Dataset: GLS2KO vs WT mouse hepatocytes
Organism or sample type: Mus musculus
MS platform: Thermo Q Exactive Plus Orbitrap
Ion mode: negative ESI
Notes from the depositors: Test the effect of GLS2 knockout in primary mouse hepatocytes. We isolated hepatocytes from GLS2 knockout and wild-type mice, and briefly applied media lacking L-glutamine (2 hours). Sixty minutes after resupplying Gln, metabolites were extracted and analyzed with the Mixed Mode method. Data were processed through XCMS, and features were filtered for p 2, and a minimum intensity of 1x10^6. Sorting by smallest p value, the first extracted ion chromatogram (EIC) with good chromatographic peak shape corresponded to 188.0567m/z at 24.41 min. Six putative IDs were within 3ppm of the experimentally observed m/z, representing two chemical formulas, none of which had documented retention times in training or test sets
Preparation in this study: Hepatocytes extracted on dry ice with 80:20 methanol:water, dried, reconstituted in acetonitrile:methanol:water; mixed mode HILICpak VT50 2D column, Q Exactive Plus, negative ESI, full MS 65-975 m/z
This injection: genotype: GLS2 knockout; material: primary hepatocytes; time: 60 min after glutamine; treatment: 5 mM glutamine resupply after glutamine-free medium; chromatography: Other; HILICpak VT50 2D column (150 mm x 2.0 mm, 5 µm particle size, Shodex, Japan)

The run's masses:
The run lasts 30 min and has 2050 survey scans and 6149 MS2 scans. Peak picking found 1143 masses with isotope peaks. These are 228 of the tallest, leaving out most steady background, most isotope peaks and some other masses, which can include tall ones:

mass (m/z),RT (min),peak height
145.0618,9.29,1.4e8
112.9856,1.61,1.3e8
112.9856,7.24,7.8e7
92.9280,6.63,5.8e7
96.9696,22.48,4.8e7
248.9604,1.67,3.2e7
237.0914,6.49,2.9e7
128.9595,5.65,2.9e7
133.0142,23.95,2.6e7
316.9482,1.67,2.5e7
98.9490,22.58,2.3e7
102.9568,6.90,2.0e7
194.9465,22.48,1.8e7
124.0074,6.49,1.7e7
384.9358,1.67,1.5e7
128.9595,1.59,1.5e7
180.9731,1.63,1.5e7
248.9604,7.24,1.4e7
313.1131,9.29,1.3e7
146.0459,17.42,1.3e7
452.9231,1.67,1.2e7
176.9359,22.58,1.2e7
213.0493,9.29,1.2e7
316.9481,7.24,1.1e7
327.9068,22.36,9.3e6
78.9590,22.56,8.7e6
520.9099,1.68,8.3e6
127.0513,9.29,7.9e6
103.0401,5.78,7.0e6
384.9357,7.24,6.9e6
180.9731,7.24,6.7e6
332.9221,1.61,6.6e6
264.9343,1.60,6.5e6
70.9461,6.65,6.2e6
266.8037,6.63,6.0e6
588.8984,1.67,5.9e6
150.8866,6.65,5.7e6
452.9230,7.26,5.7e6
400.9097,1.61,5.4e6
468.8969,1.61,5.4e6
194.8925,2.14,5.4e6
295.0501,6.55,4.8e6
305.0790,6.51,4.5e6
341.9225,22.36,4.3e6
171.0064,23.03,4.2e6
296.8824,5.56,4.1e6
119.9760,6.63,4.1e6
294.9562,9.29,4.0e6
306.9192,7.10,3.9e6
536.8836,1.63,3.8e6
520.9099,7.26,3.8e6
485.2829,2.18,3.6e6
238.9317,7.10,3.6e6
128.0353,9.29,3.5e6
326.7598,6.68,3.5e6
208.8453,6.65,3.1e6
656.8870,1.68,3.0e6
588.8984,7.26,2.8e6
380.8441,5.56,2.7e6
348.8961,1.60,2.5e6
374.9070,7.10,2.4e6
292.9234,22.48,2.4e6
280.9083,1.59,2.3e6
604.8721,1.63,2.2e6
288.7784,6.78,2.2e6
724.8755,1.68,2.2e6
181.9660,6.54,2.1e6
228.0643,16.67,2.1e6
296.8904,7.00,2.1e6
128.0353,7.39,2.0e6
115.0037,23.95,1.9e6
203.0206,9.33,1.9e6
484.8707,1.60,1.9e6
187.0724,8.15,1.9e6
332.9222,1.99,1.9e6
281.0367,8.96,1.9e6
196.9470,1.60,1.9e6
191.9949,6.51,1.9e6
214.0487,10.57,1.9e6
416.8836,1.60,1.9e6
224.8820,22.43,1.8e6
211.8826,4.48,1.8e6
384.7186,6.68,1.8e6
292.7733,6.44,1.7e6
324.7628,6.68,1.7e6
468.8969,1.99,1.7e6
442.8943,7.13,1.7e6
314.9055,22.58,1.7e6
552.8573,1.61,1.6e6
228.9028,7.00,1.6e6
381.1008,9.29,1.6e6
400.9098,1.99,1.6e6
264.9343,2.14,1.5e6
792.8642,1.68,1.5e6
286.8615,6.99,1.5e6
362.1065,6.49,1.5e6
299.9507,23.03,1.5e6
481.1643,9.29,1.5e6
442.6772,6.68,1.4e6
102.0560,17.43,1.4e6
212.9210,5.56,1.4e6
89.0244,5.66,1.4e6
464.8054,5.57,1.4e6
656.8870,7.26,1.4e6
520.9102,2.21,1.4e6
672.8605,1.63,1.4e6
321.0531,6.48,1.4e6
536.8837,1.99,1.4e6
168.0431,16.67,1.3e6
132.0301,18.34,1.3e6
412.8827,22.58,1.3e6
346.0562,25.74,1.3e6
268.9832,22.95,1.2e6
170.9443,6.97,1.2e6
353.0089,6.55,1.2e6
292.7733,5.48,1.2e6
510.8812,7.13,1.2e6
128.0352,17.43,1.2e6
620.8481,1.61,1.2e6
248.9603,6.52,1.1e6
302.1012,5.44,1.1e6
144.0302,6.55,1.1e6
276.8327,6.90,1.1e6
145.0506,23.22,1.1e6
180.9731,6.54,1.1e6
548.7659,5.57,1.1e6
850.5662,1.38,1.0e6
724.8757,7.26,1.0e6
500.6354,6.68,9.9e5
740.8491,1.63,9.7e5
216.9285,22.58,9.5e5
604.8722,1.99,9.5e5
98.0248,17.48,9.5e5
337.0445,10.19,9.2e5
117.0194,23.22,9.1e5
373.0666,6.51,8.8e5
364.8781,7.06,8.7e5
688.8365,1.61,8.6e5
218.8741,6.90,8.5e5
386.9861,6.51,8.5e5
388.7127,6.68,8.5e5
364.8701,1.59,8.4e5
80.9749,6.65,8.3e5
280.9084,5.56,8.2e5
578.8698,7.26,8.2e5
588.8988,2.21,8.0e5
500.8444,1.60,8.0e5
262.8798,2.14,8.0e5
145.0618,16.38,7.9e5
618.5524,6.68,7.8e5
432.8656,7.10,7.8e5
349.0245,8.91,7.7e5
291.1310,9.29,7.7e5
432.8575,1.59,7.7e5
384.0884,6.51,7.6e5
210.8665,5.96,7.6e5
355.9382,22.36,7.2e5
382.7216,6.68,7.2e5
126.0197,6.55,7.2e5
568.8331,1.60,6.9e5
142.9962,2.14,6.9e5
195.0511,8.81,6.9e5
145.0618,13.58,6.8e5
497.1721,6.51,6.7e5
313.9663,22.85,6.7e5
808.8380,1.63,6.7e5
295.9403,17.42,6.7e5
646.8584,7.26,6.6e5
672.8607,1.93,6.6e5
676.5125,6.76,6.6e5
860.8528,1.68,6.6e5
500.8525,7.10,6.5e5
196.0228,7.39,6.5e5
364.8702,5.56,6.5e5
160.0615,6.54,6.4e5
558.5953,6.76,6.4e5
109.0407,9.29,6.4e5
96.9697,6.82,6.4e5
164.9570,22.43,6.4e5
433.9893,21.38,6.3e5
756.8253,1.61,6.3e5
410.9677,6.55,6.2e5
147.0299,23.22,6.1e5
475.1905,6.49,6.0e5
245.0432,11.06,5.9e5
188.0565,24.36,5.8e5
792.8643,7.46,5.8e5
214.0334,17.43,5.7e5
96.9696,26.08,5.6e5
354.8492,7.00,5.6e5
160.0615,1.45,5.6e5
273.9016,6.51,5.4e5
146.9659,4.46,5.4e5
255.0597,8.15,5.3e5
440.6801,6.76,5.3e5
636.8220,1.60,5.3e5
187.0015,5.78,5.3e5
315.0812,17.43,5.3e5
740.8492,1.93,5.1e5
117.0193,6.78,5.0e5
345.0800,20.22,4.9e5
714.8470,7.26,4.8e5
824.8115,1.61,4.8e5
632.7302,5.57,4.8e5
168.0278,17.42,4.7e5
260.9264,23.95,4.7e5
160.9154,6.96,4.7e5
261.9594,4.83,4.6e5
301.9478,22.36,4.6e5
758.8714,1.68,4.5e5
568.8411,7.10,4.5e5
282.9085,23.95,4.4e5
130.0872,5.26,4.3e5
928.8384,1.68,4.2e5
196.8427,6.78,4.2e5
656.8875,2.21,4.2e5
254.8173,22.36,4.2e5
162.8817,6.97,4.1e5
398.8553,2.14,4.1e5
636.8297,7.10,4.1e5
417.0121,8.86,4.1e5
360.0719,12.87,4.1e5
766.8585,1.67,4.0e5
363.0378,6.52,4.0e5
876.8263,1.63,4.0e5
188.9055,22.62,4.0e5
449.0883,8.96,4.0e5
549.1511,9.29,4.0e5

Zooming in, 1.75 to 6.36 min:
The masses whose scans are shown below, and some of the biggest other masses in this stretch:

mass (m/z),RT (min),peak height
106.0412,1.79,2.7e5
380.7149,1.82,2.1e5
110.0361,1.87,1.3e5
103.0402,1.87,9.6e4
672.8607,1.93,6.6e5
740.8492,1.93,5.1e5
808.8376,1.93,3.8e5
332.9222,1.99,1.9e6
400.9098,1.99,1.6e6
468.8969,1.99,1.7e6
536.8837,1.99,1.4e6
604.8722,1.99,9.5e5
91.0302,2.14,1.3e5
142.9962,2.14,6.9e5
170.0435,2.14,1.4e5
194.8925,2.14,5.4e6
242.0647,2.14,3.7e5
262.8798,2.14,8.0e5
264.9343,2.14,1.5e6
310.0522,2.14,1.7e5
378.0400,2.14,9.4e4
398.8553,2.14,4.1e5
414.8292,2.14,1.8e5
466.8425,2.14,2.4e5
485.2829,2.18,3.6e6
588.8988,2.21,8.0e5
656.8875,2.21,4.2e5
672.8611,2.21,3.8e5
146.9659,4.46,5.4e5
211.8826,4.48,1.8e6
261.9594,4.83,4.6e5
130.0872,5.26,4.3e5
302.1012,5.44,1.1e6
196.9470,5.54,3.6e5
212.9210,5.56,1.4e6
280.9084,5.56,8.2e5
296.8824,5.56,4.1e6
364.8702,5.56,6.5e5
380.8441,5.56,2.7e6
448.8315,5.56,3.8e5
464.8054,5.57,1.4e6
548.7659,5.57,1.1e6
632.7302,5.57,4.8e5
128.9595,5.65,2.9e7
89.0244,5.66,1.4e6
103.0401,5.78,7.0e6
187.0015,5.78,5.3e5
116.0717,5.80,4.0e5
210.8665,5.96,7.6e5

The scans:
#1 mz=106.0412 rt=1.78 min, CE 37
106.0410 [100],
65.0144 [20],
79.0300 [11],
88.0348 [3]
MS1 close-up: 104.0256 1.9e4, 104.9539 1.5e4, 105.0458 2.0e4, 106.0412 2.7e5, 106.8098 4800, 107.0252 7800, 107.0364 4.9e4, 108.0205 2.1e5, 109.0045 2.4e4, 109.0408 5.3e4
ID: Ion C5H4N3-, likely [M-H]- of C5H5N3; structure open.
Fragment ions: 106.0410 = C5H4N3- (precursor) | 79.0300 = C4H3N2- | 65.0144 = C3HN2-

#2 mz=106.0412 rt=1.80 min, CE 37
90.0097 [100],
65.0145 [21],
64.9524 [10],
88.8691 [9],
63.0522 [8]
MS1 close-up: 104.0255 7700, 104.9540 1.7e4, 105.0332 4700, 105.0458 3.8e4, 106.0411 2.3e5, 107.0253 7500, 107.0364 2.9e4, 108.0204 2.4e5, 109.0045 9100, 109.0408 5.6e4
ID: Ion C5H4N3-, likely [M-H]- of C5H5N3; structure open.
Structure candidates for C5H5N3 [M-H]-, most likely first: 5H-imidazo[1,2-b]pyrazole, c1cn2[nH]ccc2n1 (24%) | 2-ethanimidoylpropanedinitrile, CC(=N)C(C#N)C#N (3%) | other (73%)
Fragment ions: 90.0097 = C4N3- | 65.0145 = C3HN2-

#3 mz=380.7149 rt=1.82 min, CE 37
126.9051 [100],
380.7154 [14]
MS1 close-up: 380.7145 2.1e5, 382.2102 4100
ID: Likely inorganic or metal-containing ion.

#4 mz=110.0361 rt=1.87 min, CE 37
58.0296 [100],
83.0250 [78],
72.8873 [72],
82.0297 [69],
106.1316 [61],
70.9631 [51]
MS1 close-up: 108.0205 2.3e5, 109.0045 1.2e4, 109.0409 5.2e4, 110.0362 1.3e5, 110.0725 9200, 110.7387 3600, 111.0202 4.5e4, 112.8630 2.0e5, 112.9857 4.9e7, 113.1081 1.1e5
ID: Ion C4H4N3O-, likely [M-H]- of C4H5N3O; structure open.

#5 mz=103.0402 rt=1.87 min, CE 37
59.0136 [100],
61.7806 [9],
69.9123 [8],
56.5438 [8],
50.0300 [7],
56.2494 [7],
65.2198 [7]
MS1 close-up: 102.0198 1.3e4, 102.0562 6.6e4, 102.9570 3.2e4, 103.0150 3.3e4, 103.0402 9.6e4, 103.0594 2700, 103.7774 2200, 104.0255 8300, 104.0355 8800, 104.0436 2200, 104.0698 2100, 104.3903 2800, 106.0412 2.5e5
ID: Ion formula C4H7O3-; adduct and structure open.
Fragment ions: 59.0136 = C2H3O2-

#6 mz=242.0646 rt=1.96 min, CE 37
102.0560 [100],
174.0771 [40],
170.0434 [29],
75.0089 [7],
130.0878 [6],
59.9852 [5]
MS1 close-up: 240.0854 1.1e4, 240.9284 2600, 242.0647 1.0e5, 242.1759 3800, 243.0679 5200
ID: No confident formula. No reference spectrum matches.

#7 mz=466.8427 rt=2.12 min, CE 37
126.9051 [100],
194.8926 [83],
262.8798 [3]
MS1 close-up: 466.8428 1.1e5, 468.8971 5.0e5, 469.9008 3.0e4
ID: Likely inorganic or metal-containing ion.

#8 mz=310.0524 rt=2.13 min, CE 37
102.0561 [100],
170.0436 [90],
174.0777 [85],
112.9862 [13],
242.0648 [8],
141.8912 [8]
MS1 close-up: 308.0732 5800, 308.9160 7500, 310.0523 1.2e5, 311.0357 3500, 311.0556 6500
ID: Formula candidates: C8H12N3O10-, score 0.52. Top candidate: [M-H]- of C8H13N3O10. Assuming C8H12N3O10-: assigned product ions: 174.0777 C7H12NO4-, 102.0561 C4H8NO2-. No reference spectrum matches.

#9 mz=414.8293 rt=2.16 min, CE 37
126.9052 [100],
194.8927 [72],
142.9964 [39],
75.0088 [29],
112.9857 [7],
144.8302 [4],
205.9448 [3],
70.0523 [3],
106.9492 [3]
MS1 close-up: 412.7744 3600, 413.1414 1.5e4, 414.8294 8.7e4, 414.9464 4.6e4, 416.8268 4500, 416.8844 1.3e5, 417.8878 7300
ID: Likely inorganic or metal-containing ion.

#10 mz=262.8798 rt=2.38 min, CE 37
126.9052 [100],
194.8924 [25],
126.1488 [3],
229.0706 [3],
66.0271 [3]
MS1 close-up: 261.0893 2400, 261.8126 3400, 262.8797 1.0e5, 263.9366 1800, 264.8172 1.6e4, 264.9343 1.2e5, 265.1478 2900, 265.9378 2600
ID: Likely inorganic or metal-containing ion.

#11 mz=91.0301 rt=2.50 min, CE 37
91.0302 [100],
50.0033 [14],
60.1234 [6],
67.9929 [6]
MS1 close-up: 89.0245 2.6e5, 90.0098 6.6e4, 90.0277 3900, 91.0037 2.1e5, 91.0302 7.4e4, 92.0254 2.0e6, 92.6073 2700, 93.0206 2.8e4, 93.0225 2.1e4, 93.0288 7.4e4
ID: Ion C5H3N2-, likely [M-H]- of C5H4N2; structure open. The spectrum may be mixed.
Fragment ions: 91.0302 = C5H3N2- (precursor) | 50.0033 = C3N-

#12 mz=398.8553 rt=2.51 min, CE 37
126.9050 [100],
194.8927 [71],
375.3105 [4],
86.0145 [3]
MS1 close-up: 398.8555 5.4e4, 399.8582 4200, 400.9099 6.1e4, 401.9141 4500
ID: Likely inorganic or metal-containing ion.

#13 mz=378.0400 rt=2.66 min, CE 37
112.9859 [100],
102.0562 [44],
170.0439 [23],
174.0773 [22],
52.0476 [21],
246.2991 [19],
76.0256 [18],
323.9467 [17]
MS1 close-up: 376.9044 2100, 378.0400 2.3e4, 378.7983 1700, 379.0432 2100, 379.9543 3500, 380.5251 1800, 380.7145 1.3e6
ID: No confident formula. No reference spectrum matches.

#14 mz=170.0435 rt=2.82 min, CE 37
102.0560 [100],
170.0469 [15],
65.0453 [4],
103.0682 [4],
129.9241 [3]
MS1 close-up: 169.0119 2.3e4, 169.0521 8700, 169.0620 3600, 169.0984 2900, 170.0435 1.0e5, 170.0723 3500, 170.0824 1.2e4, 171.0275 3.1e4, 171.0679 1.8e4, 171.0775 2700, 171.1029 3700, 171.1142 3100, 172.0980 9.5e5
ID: Ion formula probably C5H9NNaO4-. Another ion of the same compound would help confirm this.
Fragment ions: 102.0560 = C4H8NO2-

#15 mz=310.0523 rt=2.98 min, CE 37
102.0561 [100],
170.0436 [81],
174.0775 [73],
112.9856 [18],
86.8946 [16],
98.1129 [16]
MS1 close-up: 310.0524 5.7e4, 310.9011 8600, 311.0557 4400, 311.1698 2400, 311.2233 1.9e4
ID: Formula candidates: C8H12N3O10-, score 0.15. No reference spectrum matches.

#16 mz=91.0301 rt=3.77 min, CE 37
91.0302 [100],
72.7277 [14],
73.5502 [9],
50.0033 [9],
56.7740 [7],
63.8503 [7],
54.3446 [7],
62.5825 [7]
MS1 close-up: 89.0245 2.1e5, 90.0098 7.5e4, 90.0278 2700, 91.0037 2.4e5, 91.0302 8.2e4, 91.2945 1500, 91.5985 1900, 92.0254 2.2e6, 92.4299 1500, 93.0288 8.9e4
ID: Ion formula C5H3N2-; adduct and structure open. Another ion of the same compound would help confirm this. The spectrum may be mixed.

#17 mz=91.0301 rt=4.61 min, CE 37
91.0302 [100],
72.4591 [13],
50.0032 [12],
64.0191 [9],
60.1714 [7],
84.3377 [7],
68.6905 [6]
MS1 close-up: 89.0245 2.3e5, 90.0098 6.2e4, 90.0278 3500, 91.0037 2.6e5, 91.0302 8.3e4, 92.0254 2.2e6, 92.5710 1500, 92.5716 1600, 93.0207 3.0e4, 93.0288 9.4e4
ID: Ion C5H3N2-, likely [M-H]- of C5H4N2; structure open. The spectrum may be mixed.

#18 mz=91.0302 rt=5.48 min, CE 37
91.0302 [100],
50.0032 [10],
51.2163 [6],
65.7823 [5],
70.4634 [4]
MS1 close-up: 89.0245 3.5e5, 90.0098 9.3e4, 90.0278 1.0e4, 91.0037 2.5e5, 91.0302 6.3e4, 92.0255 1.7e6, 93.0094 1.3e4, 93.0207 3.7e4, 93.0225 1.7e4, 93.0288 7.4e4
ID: Ion formula C5H3N2-; adduct and structure open. Another ion of the same compound would help confirm this. The spectrum may be mixed.

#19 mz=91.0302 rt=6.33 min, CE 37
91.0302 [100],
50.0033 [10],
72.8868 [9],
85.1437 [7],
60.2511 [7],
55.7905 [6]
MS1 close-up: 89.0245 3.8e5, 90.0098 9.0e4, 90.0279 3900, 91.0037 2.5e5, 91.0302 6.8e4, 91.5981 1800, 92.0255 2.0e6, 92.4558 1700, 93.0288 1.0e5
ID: Ion formula C5H3N2-; adduct and structure open. Another ion of the same compound would help confirm this. The spectrum may be mixed.

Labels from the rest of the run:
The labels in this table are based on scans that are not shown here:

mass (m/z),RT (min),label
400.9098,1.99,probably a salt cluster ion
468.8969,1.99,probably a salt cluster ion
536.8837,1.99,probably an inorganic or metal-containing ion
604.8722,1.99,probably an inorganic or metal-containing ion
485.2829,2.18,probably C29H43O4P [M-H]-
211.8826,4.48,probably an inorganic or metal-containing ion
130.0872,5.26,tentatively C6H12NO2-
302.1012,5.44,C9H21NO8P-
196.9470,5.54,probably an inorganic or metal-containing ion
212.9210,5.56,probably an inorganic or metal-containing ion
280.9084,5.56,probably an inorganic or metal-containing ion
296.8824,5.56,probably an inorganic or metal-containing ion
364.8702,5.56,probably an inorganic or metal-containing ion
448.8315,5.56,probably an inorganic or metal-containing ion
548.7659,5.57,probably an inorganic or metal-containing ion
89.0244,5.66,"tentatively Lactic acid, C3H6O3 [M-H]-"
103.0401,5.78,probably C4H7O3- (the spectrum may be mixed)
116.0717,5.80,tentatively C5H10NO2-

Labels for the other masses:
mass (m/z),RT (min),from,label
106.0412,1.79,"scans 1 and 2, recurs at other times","probably C5H5N3 [M-H]- (perhaps background, or a peak's tail)"
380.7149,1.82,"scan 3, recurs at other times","probably an inorganic or metal-containing ion (perhaps background, or a peak's tail)"
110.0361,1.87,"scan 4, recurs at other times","probably C4H5N3O [M-H]- (perhaps background, or a peak's tail)"
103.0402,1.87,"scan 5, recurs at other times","C4H7O3- (perhaps background, or a peak's tail)"
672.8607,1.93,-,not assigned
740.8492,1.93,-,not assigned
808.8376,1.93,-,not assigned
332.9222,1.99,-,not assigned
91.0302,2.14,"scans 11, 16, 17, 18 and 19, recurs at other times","probably C5H4N2 [M-H]- (the spectrum may be mixed) (perhaps background, or a peak's tail)"
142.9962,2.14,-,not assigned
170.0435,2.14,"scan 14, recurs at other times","tentatively C5H9NNaO4- (perhaps background, or a peak's tail)"
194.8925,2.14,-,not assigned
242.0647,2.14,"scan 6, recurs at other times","not assigned (perhaps background, or a peak's tail)"
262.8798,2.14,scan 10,probably an inorganic or metal-containing ion
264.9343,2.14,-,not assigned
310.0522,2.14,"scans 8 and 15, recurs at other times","not assigned (perhaps background, or a peak's tail)"
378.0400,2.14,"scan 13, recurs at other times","not assigned (perhaps background, or a peak's tail)"
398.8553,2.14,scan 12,probably an inorganic or metal-containing ion
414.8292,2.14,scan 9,probably an inorganic or metal-containing ion
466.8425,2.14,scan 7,probably an inorganic or metal-containing ion
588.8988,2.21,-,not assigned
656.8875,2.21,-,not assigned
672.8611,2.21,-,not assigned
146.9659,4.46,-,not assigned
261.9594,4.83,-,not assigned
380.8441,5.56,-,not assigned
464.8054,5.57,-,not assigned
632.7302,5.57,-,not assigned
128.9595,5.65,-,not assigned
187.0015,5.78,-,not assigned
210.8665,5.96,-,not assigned